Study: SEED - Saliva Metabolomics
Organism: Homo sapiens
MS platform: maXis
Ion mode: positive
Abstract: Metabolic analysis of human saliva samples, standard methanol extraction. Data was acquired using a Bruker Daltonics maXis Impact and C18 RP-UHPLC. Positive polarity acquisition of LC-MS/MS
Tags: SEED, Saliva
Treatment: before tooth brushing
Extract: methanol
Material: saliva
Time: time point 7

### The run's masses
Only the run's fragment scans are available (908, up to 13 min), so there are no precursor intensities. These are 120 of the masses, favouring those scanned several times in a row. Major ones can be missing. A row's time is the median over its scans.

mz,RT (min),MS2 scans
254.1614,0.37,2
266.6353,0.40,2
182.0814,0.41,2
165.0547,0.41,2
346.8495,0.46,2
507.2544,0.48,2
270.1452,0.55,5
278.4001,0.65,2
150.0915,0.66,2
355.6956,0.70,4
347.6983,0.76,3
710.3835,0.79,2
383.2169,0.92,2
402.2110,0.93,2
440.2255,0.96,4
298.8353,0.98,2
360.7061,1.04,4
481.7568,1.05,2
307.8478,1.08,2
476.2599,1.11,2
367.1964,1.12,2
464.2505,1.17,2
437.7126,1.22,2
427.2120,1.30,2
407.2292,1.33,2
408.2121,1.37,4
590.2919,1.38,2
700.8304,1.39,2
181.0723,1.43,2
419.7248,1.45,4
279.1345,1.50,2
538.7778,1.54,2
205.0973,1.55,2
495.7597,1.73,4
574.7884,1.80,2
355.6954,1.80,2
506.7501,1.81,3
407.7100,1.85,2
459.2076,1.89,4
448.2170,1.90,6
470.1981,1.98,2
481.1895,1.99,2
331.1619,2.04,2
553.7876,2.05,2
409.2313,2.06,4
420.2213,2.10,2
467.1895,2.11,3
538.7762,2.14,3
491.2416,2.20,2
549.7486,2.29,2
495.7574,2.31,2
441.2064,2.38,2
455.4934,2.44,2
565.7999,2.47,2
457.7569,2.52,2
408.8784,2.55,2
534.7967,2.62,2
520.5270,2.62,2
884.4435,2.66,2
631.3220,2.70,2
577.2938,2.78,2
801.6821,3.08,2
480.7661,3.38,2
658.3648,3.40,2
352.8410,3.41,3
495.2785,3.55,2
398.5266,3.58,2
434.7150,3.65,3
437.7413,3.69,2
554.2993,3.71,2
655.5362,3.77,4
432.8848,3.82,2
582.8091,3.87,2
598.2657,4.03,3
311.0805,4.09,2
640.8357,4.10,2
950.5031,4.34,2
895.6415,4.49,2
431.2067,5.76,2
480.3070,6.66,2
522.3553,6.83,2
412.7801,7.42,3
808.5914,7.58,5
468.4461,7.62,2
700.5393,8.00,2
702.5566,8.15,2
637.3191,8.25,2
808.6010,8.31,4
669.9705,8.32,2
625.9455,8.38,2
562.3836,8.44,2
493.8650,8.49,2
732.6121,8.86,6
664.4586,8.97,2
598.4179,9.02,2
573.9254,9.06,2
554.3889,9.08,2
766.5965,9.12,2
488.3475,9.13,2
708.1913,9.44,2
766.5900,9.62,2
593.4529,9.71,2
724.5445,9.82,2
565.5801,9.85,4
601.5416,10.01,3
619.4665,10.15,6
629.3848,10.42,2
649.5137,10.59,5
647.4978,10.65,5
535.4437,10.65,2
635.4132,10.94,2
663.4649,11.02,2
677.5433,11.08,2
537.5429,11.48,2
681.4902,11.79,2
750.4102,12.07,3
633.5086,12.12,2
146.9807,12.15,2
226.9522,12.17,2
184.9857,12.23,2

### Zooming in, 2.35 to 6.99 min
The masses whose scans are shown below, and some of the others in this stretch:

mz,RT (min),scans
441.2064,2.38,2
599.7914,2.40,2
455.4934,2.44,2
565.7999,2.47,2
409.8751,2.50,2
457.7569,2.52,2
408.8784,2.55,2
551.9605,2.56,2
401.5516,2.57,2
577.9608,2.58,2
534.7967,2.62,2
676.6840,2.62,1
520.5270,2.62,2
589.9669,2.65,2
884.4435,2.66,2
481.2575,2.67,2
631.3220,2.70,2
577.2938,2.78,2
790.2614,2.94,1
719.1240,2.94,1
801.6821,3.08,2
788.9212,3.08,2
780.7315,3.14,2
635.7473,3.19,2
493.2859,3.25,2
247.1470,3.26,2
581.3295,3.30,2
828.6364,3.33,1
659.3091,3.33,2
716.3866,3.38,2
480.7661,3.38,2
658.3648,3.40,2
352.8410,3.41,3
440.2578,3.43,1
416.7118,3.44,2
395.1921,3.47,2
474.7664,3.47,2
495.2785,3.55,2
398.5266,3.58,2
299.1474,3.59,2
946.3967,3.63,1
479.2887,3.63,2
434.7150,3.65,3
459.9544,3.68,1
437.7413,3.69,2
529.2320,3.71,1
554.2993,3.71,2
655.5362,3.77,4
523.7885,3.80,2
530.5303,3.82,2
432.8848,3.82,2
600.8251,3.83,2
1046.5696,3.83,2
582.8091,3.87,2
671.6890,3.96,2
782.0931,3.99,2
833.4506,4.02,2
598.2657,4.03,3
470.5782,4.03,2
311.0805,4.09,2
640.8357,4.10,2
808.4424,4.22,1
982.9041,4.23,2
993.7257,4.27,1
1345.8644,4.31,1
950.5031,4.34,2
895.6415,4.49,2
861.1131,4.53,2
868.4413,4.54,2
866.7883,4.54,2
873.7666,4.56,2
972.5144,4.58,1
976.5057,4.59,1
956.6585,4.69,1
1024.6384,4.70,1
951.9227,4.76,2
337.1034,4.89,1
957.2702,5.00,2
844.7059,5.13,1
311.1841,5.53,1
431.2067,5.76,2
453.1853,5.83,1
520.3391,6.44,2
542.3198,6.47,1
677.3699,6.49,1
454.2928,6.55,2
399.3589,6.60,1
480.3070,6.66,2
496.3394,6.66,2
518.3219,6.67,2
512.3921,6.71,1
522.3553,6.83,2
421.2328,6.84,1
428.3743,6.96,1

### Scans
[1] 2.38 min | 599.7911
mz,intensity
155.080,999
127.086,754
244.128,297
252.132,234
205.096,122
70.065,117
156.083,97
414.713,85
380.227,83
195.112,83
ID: By mass alone: 70.065 C4H8N+. No confident formula. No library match.

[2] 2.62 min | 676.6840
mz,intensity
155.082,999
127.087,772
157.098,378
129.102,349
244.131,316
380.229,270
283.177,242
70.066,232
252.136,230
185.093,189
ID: By mass alone: 70.066 C4H8N+. No confident formula. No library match.

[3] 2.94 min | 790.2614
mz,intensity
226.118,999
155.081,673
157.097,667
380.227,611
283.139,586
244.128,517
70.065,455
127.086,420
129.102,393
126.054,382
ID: By mass alone: 70.065 C4H8N+. No confident formula. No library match.

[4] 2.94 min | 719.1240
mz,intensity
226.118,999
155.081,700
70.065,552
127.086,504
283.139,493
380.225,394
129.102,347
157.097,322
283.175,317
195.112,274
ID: By mass alone: 70.065 C4H8N+. No confident formula. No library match.

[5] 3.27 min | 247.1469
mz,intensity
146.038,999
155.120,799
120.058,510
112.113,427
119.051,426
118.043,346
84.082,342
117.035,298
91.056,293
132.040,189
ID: By mass alone: 112.113 C7H14N+, 91.056 C7H7+. No confident formula. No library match.

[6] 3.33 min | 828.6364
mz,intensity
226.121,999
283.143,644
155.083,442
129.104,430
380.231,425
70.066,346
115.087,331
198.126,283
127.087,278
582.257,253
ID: By mass alone: 127.087 C6H11N2O+, 115.087 C5H11N2O+, 70.066 C4H8N+. No confident formula. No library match.

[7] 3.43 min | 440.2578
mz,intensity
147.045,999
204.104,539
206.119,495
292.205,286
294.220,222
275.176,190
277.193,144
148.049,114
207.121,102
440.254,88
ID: Formula candidates: C22H38N3O4S+ 0.57. Top candidate: [M+H]+ of C22H37N3O4S. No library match.

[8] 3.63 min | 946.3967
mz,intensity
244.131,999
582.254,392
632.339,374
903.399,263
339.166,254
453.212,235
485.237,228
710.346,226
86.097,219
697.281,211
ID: By mass alone: 86.097 C5H12N+. No confident formula. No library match.

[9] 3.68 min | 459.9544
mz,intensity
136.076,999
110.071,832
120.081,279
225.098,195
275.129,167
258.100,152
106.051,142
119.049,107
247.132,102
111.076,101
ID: By mass alone: 120.081 C8H10N+. No confident formula. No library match.

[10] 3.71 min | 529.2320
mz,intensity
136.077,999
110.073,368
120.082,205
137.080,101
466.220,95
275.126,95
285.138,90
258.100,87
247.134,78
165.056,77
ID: By mass alone: 136.077 C8H10NO+, 120.082 C8H10N+. No confident formula. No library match.

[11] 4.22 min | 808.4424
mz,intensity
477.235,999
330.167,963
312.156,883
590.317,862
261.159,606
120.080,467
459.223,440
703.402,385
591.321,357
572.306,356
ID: Likely formula C38H61N7O12 ([M+H]+, ion C38H62N7O12+). Estimated probability 0.87.

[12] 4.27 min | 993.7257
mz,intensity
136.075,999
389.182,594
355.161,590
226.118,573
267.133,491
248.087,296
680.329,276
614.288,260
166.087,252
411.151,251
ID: No confident formula. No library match.

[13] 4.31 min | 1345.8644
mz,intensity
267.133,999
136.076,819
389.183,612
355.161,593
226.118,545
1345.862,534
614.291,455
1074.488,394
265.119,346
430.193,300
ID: No confident formula. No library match.

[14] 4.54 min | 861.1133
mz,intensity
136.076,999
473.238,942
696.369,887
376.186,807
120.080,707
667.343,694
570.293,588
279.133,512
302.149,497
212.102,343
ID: No confident formula. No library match.

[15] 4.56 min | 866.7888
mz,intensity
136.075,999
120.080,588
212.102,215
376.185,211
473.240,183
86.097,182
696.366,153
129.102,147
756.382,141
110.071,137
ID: By mass alone: 86.097 C5H12N+. No confident formula. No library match.

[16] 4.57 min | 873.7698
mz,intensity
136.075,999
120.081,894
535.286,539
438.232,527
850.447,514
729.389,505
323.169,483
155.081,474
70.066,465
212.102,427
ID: By mass alone: 120.081 C8H10N+, 70.066 C4H8N+. No confident formula. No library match.

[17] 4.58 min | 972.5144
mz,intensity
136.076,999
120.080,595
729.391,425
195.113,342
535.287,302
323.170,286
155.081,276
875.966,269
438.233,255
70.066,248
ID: By mass alone: 70.066 C4H8N+. No confident formula. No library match.

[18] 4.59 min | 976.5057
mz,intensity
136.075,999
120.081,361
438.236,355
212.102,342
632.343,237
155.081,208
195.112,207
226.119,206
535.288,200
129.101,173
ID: By mass alone: 120.081 C8H10N+. No confident formula. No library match.

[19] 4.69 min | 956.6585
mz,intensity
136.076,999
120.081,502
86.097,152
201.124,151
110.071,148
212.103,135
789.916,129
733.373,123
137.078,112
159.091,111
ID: By mass alone: 120.081 C8H10N+, 86.097 C5H12N+. No confident formula. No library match.

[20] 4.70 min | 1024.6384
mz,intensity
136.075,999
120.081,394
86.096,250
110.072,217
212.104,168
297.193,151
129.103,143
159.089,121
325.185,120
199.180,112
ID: By mass alone: 120.081 C8H10N+, 86.096 C5H12N+. No confident formula. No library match.

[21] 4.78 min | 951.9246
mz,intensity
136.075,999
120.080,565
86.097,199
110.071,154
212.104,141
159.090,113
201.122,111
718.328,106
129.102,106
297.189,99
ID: By mass alone: 120.080 C8H10N+, 86.097 C5H12N+. No confident formula. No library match.

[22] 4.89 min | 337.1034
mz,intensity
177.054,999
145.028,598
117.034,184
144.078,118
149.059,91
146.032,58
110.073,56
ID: Likely p-Hydroxyphenethyl trans-ferulate, COc1cc(C=CC(=O)OCCc2ccc(O)cc2)ccc1O or a close isomer (C18H18O5, [M+Na]+). Estimated probability 0.79.
Ranked candidates for C18H18O5 [M+Na]+:
  16% p-Hydroxyphenethyl trans-ferulate, COc1cc(C=CC(=O)OCCc2ccc(O)cc2)ccc1O
  84% other

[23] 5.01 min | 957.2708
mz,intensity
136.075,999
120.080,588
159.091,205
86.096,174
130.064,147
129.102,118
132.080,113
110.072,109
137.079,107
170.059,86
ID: By mass alone: 86.096 C5H12N+. No confident formula. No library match.

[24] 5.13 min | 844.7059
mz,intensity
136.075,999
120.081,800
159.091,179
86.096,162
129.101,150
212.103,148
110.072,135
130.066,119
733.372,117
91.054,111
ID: By mass alone: 130.066 C9H8N+, 120.081 C8H10N+, 91.054 C7H7+, 86.096 C5H12N+. No confident formula. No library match.

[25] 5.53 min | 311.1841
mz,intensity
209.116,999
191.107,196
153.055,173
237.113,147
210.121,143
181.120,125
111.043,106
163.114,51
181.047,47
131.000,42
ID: Likely formula C17H26O5 ([M+H]+, ion C17H27O5+). Estimated probability 0.90.

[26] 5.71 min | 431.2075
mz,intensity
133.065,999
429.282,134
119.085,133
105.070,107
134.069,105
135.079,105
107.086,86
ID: Likely formula C24H30O7 ([M+H]+, ion C24H31O7+). Estimated probability 0.89. Likely class: Benzene and substituted derivatives.

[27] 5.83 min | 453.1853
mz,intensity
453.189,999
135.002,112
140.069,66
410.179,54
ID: Elutes with scan 26, and together they fit one molecule, C24H30O7, as [M+H]+ there and [M+Na]+ here. That would make the ion C24H30NaO7+.

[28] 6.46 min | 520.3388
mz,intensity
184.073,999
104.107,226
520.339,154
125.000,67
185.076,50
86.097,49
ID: LPC 18:2, C26H50NO7P, [M+H]+; lysophosphatidylcholine by its class-specific fragments.

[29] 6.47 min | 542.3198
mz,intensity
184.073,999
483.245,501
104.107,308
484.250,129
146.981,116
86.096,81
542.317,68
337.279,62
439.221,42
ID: Appears at about the same time as scan 28, and the two masses fit one molecule, C26H50NO7P, as [M+H]+ there and [M+Na]+ here. So this ion is probably C26H50NNaO7P+.

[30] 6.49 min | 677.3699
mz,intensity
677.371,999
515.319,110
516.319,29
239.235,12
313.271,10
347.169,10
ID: Precursor loses C6H10O5 to 515.319. Ion formula probably C31H58NaO14+.

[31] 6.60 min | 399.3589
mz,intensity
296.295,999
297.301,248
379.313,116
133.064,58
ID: Likely pendecamaine, CCCCCCCCCCCCCCCC(=O)NCCC[N+](C)(C)CC(=O)[O-] or a close isomer (C23H46N2O3, [M+H]+). Estimated probability 0.80. Likely class: Carboxylic acids and derivatives.

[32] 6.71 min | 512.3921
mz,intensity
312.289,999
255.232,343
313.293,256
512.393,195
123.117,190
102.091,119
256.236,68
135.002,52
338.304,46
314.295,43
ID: Ion formula probably C29H54NO6+. This scan alone may not settle the call. Estimated probability 0.71.
Ranked candidates for C29H53NO6 [M+H]+:
  11% CCCCCCCCCCCCCC(=O)OCCN1C(C)(C)CC(OC(=O)CCC(=O)O)CC1(C)C (in silico)
  89% other

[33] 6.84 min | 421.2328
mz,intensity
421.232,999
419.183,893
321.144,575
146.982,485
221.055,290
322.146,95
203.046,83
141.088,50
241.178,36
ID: Likely formula C18H39O7P ([M+Na]+, ion C18H39NaO7P+). Estimated probability 0.93. Likely class: Organic phosphoric acids and derivatives.
Ranked candidates for C18H39O7P [M+Na]+:
  16% Tri(butoxyethyl)phosphate, CCCCOCCOP(=O)(OCCOCCCC)OCCOCCCC
  84% other

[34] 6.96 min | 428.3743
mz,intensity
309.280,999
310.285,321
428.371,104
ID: Ion formula probably C25H50NO4+. Estimated probability 0.61.

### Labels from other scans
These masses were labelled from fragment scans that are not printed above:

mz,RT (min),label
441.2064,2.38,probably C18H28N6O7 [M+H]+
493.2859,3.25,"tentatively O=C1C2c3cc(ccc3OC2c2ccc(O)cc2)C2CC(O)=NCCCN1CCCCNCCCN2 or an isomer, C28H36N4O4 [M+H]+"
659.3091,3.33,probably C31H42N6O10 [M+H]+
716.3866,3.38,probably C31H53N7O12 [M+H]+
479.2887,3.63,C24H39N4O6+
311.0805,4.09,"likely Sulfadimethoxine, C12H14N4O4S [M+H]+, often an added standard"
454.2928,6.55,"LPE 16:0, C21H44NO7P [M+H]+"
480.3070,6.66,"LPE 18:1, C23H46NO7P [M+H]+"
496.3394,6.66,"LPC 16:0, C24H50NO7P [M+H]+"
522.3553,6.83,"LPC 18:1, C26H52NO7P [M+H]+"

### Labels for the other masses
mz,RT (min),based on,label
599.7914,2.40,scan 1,no label
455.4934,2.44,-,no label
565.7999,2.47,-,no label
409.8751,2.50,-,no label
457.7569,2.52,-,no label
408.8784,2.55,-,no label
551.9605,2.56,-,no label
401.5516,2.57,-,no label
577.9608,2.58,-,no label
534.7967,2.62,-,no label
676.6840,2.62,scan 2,no label
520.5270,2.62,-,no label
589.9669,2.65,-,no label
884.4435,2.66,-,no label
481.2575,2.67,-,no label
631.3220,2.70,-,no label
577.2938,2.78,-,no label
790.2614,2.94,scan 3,no label
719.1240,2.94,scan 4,no label
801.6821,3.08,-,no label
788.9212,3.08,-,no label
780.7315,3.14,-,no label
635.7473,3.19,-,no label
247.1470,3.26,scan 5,no label
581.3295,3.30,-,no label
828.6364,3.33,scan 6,no label
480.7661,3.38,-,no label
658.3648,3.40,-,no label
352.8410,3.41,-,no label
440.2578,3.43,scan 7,no label
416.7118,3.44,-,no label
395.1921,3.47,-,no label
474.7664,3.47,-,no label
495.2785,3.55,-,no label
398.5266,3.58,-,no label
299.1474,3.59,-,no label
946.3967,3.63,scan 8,no label
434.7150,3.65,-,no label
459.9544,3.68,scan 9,no label
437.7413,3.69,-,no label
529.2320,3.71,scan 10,no label
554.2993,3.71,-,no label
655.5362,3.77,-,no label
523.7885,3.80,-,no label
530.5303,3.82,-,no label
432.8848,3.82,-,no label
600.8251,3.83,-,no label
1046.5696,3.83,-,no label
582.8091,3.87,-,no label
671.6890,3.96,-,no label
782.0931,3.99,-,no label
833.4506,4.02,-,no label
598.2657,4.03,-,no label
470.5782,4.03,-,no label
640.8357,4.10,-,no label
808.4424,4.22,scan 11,probably C38H61N7O12 [M+H]+
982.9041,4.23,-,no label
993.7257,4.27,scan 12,no label
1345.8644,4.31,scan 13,no label
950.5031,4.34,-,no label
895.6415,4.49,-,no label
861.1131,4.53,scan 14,no label
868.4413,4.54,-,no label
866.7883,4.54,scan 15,no label
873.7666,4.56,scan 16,no label
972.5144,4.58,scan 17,no label
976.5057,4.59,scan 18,no label
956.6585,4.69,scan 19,no label
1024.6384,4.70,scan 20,no label
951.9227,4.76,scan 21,no label
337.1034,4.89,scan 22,"likely p-Hydroxyphenethyl trans-ferulate or an isomer, C18H18O5 [M+Na]+"
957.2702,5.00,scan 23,no label
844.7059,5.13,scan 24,no label
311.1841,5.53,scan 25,probably C17H26O5 [M+H]+
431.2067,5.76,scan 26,probably C24H30O7 [M+H]+
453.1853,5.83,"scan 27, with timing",probably [M+Na]+ of the molecule that gives 431.2067 (C24H30O7)
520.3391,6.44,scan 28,"LPC 18:2, C26H50NO7P [M+H]+"
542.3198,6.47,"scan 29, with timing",probably [M+Na]+ of the molecule that gives 520.3391 (LPC 18:2)
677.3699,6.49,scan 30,tentatively C31H58NaO14+
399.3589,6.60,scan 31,"likely pendecamaine or an isomer, C23H46N2O3 [M+H]+, usually a lab contaminant"
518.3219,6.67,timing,probably [M+Na]+ of the molecule that gives 496.3394 (LPC 16:0)
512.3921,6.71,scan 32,tentatively C29H54NO6+
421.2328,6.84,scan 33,probably C18H39O7P [M+Na]+
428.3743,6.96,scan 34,tentatively C25H50NO4+

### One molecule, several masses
- At 5.76 min, 2 masses probably come from one molecule, C24H30O7: 431.2067 [M+H]+ and 453.1853 [M+Na]+.
- At 6.44 min, 2 masses probably come from one molecule, LPC 18:2 (C26H50NO7P): 520.3391 [M+H]+ and 542.3198 [M+Na]+.
- At 6.66 min, 2 masses probably come from one molecule, LPC 16:0 (C24H50NO7P): 496.3394 [M+H]+ and 518.3219 [M+Na]+.